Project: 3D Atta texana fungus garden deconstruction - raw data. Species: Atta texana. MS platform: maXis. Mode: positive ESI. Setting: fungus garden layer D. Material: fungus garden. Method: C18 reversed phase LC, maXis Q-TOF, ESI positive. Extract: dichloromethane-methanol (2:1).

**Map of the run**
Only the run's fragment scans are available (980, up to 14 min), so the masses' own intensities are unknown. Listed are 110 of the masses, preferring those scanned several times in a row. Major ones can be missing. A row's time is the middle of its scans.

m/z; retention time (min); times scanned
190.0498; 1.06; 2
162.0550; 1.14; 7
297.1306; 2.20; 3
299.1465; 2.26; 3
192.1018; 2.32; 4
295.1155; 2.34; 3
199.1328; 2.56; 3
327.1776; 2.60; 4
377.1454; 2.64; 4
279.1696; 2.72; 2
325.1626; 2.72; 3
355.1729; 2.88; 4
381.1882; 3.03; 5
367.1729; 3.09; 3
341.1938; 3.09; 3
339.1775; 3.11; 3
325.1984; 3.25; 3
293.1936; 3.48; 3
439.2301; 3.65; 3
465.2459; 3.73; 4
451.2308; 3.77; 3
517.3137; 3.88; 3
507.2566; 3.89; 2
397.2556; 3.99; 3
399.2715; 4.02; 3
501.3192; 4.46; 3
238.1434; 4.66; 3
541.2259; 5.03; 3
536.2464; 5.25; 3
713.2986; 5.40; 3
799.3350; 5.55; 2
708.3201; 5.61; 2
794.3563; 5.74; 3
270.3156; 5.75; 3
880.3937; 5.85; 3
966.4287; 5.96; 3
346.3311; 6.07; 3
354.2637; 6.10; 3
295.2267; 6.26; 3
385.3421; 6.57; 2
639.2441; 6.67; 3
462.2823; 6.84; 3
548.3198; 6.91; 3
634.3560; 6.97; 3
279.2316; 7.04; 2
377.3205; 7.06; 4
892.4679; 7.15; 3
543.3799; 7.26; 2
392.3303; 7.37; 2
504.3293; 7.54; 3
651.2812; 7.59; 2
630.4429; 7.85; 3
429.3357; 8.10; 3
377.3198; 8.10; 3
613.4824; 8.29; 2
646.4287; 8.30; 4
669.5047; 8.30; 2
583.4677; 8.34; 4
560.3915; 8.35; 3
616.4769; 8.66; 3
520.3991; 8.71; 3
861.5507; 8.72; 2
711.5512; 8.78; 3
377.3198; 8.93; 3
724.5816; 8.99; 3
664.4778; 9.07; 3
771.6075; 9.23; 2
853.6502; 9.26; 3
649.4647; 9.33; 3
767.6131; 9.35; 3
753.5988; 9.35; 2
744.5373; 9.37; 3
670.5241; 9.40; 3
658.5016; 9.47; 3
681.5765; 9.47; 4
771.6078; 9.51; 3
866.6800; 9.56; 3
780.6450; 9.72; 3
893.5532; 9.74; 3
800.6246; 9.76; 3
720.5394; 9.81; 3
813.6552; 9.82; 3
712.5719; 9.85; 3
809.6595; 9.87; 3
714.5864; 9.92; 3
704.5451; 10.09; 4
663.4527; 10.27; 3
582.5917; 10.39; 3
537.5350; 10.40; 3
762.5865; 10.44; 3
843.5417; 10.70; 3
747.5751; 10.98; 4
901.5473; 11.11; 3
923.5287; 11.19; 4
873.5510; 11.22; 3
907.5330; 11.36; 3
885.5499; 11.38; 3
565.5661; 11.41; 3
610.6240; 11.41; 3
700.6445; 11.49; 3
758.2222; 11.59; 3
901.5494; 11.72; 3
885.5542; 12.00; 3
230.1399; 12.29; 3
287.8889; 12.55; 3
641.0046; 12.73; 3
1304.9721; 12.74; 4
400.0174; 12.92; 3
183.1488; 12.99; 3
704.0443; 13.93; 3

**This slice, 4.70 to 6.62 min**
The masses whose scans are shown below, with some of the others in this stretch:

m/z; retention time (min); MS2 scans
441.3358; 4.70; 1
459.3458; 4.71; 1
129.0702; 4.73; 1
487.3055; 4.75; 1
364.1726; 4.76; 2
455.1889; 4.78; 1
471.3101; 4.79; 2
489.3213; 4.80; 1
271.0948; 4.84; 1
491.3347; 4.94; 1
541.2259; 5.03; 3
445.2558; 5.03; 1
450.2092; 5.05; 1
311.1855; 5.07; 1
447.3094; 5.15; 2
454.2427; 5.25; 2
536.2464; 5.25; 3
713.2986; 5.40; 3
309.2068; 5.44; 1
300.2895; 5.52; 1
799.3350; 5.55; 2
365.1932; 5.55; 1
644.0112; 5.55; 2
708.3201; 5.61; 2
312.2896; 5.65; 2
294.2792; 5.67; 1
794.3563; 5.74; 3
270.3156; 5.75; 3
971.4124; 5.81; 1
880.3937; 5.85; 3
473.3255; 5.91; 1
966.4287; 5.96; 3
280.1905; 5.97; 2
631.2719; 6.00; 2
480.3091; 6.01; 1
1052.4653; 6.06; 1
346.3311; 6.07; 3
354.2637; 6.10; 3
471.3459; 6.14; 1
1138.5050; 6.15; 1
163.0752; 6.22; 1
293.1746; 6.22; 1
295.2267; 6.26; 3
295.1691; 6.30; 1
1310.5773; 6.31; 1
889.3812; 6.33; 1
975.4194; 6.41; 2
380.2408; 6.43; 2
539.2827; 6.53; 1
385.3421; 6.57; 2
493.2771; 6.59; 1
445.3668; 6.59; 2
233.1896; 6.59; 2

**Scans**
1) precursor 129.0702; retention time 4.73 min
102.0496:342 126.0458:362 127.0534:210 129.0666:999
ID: Ion formula probably C10H9+. This scan alone may not settle the call.

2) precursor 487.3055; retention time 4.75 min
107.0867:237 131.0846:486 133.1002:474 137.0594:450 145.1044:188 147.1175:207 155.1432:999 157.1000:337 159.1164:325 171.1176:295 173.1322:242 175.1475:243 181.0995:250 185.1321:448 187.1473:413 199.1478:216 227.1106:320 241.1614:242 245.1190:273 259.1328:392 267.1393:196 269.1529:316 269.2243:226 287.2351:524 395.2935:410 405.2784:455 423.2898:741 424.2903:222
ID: Ion formula C29H43O6+; adduct and structure open. Confidence 0.97.
Annotated peaks:
  423.2898 C28H39O3+ loss of CH2O2 + H2O
  405.2784 C28H37O2+
  395.2935 C27H39O2+ loss of C2H4O4
  269.1529 C18H21O2+
  267.1393 C18H19O2+
  259.1328 C16H19O3+
  199.1478 C15H19+
  187.1473 C14H19+
  185.1321 C14H17+
  175.1475 C13H19+
  173.1322 C13H17+
  171.1176 C13H15+
  159.1164 C12H15+
  155.1432 C10H19O+
  147.1175 C11H15+
  137.0594 C8H9O2+

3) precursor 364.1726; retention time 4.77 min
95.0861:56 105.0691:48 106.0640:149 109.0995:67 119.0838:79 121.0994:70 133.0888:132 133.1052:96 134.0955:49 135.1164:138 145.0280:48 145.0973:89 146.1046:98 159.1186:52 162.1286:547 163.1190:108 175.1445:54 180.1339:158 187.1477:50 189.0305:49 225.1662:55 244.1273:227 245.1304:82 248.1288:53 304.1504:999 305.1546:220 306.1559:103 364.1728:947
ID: Ion formula probably C17H27NNaO6+. This scan alone may not settle the call.

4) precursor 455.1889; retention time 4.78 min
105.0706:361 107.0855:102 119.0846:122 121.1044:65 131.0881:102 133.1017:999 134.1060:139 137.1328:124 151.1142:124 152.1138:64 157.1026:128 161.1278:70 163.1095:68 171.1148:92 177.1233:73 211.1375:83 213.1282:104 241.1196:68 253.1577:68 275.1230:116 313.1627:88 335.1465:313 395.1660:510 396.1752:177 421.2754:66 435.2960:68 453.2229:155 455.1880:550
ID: Likely formula C20H32O10 ([M+Na]+, ion C20H32NaO10+). This scan alone may not settle the call. Confidence 0.77.
Annotated peaks:
  455.1880 C20H32NaO10+ precursor
  396.1752 C18H29NaO8+•
  395.1660 C18H28NaO8+ loss of C2H4O2
  335.1465 C16H24NaO6+
  313.1627 C14H26NaO6+
  241.1196 C14H18NaO2+
  213.1282 C15H17O+
  163.1095 C9H16NaO+
  137.1328 C10H17+
  133.1017 C10H13+
  107.0855 C8H11+
  105.0706 C8H9+

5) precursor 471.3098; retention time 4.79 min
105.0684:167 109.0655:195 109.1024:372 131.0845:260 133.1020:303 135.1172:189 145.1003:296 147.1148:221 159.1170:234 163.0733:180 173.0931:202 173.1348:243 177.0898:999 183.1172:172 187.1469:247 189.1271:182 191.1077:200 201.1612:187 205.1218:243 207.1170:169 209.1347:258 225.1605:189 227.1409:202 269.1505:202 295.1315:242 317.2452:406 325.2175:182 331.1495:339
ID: Ion formula probably C29H43O5+.

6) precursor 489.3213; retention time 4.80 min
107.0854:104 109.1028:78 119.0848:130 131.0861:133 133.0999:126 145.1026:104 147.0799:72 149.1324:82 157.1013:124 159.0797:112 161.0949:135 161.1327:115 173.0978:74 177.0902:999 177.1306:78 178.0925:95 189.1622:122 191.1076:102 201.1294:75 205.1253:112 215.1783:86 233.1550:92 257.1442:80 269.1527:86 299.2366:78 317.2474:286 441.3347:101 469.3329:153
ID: Ion formula probably C29H45O6+. This scan alone may not settle the call. Confidence 0.75.
Ranked candidates for C29H44O6 [M+H]+:
  CC(=O)OC1CC(=O)OC(C)(C)C2CCC3(C)C(CCC4C(C5(C)CCC(=O)O5)CCC43C)C12C 13%
  none of these 87%
Annotated peaks:
  317.2474 C21H33O2+
  299.2366 C21H31O+
  269.1527 C18H21O2+
  191.1076 C12H15O2+
  177.0902 C11H13O2+
  161.1327 C12H17+
  159.0797 C11H11O+
  157.1013 C12H13+
  149.1324 C11H17+
  147.0799 C10H11O+
  131.0861 C10H11+
  119.0848 C9H11+
  107.0854 C8H11+

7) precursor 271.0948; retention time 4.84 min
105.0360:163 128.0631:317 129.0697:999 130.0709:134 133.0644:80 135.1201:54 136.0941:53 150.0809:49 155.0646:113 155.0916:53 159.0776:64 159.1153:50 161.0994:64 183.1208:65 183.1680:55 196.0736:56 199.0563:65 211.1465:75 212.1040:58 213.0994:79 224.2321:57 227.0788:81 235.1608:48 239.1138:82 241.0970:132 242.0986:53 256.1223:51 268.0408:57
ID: Likely formula C14H16O4 ([M+Na]+, ion C14H16NaO4+). This scan alone may not settle the call. Confidence 0.89.
Ranked candidates for C14H16O4 [M+Na]+:
  [(E)-2-acetyloxy-4-phenylbut-3-enyl] acetate, CC(=O)OCC(C=Cc1ccccc1)OC(C)=O 10%
  (1-acetyloxy-1-phenylbut-3-en-2-yl) acetate, C=CC(OC(C)=O)C(OC(C)=O)c1ccccc1 3%
  none of these 87%
Annotated peaks:
  159.0776 C9H12NaO+
  133.0644 C9H9O+
  129.0697 C10H9+
  128.0631 C10H8+•

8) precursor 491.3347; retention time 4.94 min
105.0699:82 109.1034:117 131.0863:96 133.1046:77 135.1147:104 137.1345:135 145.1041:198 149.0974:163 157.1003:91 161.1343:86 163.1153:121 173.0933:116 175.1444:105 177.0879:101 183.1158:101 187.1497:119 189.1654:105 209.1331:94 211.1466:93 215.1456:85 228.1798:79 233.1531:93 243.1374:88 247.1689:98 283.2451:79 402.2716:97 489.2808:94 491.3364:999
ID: Ion formula probably C29H47O6+.

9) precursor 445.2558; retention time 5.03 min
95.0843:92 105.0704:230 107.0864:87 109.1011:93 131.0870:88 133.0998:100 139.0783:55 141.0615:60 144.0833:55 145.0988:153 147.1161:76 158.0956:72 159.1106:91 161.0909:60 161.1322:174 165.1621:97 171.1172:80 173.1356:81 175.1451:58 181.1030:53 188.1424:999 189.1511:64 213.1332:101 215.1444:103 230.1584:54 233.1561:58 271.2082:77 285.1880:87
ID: Ion formula probably C24H38NaO6+.

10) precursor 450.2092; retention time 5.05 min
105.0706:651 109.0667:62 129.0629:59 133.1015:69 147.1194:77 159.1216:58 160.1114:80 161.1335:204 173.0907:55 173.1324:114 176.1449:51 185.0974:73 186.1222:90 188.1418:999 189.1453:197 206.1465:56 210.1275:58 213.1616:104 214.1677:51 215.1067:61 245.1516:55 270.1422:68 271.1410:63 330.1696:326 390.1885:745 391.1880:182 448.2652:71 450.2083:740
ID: Mass differences fit C2H4O2 to 390.1885. Low-mass fragments fit 173.1324 C13H17+, 160.1114 C11H14N+, 133.1015 C10H13+, 105.0706 C8H9+. No formula scored well. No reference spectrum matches.

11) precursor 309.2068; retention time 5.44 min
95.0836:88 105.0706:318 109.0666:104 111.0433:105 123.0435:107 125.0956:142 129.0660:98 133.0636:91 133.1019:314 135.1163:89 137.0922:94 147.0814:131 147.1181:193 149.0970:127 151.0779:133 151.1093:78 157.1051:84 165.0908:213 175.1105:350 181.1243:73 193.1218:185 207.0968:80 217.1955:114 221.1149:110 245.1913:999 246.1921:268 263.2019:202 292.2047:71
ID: Ion formula C18H29O4+; adduct and structure open. Confidence 1.00.
Annotated peaks:
  263.2019 C17H27O2+ loss of CH2O2
  245.1913 C17H25O+ loss of CH2O2 + H2O
  217.1955 C16H25+ loss of C2H4O4
  193.1218 C12H17O2+
  165.0908 C10H13O2+
  149.0970 C10H13O+
  147.0814 C10H11O+
  135.1163 C10H15+
  133.1019 C10H13+
  125.0956 C8H13O+
  123.0435 C7H7O2+
  111.0433 C6H7O2+
  105.0706 C8H9+

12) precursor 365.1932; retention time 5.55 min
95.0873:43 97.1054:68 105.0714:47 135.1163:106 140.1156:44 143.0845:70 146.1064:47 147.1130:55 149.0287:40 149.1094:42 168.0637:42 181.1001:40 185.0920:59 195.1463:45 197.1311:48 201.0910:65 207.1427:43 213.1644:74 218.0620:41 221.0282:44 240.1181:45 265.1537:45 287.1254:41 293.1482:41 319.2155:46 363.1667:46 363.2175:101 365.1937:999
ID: Ion formula probably C18H30NaO6+.

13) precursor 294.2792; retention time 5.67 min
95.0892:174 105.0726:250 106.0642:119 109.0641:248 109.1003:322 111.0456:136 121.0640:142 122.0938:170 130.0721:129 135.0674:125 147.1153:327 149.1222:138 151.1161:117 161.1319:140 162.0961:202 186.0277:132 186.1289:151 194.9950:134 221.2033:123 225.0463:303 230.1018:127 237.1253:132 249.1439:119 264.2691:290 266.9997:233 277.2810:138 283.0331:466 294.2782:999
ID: Ion formula C19H36NO+; adduct and structure open. This scan alone may not settle the call.

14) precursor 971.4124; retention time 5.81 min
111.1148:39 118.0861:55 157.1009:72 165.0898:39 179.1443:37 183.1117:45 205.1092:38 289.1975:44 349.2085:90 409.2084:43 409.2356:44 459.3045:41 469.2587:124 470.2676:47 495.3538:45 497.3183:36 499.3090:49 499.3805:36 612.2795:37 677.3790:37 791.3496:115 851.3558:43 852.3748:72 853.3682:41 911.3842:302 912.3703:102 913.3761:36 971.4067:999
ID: Mass differences fit C6H12O6 to 791.3496. Low-mass fragments fit 157.1009 C12H13+, 118.0861 C5H12NO2+. No formula scored well. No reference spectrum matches.

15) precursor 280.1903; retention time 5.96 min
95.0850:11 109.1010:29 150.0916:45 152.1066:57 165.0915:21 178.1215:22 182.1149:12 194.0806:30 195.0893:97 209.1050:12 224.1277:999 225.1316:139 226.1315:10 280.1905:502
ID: Likely formula C16H25NO3 ([M+H]+, ion C16H26NO3+). Confidence 0.97.
Annotated peaks:
  280.1905 C16H26NO3+ precursor
  224.1277 C12H18NO3+ loss of C4H8
  152.1066 C9H14NO+
  150.0916 C9H12NO+

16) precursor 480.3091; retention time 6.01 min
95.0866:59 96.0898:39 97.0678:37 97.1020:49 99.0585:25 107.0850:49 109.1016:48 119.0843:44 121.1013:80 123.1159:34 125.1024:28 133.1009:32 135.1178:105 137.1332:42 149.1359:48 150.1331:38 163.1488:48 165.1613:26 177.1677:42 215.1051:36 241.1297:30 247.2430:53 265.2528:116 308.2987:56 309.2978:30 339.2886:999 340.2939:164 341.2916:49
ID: lysophosphatidylethanolamine; LPE 18:1; C23H46NO7P; [M+H]+.
Annotated peaks:
  339.2886 C21H39O3+
  265.2528 C18H33O+
  247.2430 C18H31+
  163.1488 C12H19+
  137.1332 C10H17+
  135.1178 C10H15+
  121.1013 C9H13+
  109.1016 C8H13+
  107.0850 C8H11+
  97.1020 C7H13+
  95.0866 C7H11+

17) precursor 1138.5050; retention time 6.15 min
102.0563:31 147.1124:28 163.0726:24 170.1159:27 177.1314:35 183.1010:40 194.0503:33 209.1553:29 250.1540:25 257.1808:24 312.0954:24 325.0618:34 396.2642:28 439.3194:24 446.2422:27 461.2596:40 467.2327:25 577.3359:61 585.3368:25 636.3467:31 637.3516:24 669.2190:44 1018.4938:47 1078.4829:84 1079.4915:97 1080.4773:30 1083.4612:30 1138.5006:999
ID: Mass differences fit C2H4O2 to 1078.4829. Low-mass fragments fit 147.1124 C6H15N2O2+. No formula scored well. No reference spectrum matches.

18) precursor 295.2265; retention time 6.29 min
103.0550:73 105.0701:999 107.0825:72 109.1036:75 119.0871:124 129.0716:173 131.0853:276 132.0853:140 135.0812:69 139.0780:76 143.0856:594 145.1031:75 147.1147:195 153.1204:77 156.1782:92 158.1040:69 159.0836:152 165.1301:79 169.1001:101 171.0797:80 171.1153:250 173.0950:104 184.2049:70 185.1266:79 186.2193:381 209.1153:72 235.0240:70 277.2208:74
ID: Ion formula C18H31O3+; adduct and structure open. Confidence 0.99.
Ranked candidates for C18H30O3 [M+H]+:
  CCCC(O)C1=CCCC2(C)C(O)CC3CC12OC3(C)C 14%
  CCCC(O)C1=CCCC2(C)CC(O)C3CC12OC3(C)C 10%
  CCCC(O)C1=CC(O)CC2(C)CCC3CC12OC3(C)C 7%
  CCC(O)CC1=CC(O)CC2(C)CCC3CC12OC3(C)C 6%
  none of these 63%
Annotated peaks:
  143.0856 C11H11+
  135.0812 C9H11O+
  131.0853 C10H11+
  105.0701 C8H9+
  103.0550 C8H7+

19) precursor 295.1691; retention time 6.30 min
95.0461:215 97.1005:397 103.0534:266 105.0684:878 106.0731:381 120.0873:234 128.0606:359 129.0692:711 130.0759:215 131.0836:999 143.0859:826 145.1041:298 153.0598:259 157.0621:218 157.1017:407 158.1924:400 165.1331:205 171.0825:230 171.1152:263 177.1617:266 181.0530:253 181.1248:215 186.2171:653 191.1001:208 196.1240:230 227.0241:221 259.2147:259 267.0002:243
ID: Ion formula probably C20H23O2+. Much of the strong signal is not assigned to this ion.

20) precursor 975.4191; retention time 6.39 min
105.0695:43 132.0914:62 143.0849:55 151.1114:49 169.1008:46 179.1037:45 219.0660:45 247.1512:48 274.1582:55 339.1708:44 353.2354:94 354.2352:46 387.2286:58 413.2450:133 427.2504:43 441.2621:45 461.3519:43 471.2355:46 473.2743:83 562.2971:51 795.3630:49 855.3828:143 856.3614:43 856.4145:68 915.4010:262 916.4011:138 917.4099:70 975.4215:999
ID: Mass differences fit C2H4O2 to 915.4010. Low-mass fragments fit 169.1008 C13H13+, 143.0849 C11H11+, 105.0695 C8H9+. No formula scored well. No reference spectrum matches.

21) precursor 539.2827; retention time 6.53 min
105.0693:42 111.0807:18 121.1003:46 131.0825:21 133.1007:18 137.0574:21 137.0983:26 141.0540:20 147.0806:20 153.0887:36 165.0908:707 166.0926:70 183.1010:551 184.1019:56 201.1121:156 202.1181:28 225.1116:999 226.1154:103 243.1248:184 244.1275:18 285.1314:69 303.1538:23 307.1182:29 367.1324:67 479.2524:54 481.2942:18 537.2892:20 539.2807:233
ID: Likely formula C26H44O10 ([M+Na]+, ion C26H44NaO10+). Confidence 0.96. Likely class: Carboxylic acids and derivatives.
Annotated peaks:
  539.2807 C26H44NaO10+ precursor
  285.1314 C12H22NaO6+
  225.1116 C12H17O4+
  201.1121 C10H17O4+
  183.1010 C10H15O3+
  165.0908 C10H13O2+
  121.1003 C9H13+
  105.0693 C8H9+

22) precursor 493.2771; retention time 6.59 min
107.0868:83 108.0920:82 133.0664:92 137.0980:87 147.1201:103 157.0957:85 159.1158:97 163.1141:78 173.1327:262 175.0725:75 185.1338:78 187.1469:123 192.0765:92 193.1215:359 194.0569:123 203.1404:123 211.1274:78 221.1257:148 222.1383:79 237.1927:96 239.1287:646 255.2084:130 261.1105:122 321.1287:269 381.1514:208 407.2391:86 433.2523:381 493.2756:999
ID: Ion formula probably C25H42NaO8+. Confidence 0.82.
Annotated peaks:
  493.2756 C25H42NaO8+ precursor
  407.2391 C21H36NaO6+ loss of C4H6O2
  381.1514 C17H26NaO8+
  261.1105 C13H18NaO4+
  239.1287 C13H19O4+
  203.1404 C12H20NaO+
  194.0569 C10H10O4+•
  193.1215 C12H17O2+
  175.0725 C9H12NaO2+
  173.1327 C13H17+

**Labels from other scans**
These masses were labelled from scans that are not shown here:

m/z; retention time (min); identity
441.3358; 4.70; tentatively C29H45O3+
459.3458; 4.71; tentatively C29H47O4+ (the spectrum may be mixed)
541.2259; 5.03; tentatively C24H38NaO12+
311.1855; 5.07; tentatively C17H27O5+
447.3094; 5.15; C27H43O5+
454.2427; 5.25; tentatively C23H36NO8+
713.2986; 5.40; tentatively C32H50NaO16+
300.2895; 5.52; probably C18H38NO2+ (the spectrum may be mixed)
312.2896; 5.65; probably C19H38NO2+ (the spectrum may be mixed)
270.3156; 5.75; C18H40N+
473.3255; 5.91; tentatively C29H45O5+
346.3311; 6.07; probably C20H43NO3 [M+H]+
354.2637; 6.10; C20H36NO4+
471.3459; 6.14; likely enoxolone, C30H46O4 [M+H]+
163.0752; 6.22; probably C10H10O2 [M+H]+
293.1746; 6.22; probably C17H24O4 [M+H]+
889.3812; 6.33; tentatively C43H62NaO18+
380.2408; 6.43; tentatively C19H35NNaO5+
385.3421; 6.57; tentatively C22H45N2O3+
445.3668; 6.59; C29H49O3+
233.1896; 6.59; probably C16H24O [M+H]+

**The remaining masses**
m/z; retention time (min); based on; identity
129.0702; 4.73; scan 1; tentatively C10H9+
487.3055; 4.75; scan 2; C29H43O6+
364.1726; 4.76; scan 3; tentatively C17H27NNaO6+
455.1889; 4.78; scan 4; probably C20H32O10 [M+Na]+
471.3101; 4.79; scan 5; tentatively C29H43O5+
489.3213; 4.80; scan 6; tentatively C29H45O6+
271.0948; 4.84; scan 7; probably C14H16O4 [M+Na]+
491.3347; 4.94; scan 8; tentatively C29H47O6+
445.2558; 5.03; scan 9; tentatively C24H38NaO6+
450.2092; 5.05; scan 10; unassigned
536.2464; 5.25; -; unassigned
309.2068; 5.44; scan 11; C18H29O4+
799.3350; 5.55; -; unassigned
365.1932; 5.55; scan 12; tentatively C18H30NaO6+
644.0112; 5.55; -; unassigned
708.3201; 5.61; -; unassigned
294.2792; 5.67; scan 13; probably C19H36NO+
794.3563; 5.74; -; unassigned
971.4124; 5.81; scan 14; unassigned
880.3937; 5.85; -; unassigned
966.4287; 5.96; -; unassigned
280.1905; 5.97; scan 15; probably C16H25NO3 [M+H]+
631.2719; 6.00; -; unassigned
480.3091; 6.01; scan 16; LPE 18:1, C23H46NO7P [M+H]+
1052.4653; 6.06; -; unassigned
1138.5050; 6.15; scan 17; unassigned
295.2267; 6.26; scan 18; C18H31O3+
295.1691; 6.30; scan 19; tentatively C20H23O2+ (the spectrum may be mixed)
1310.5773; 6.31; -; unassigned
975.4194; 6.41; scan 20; unassigned
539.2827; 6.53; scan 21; probably C26H44O10 [M+Na]+
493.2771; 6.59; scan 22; tentatively C25H42NaO8+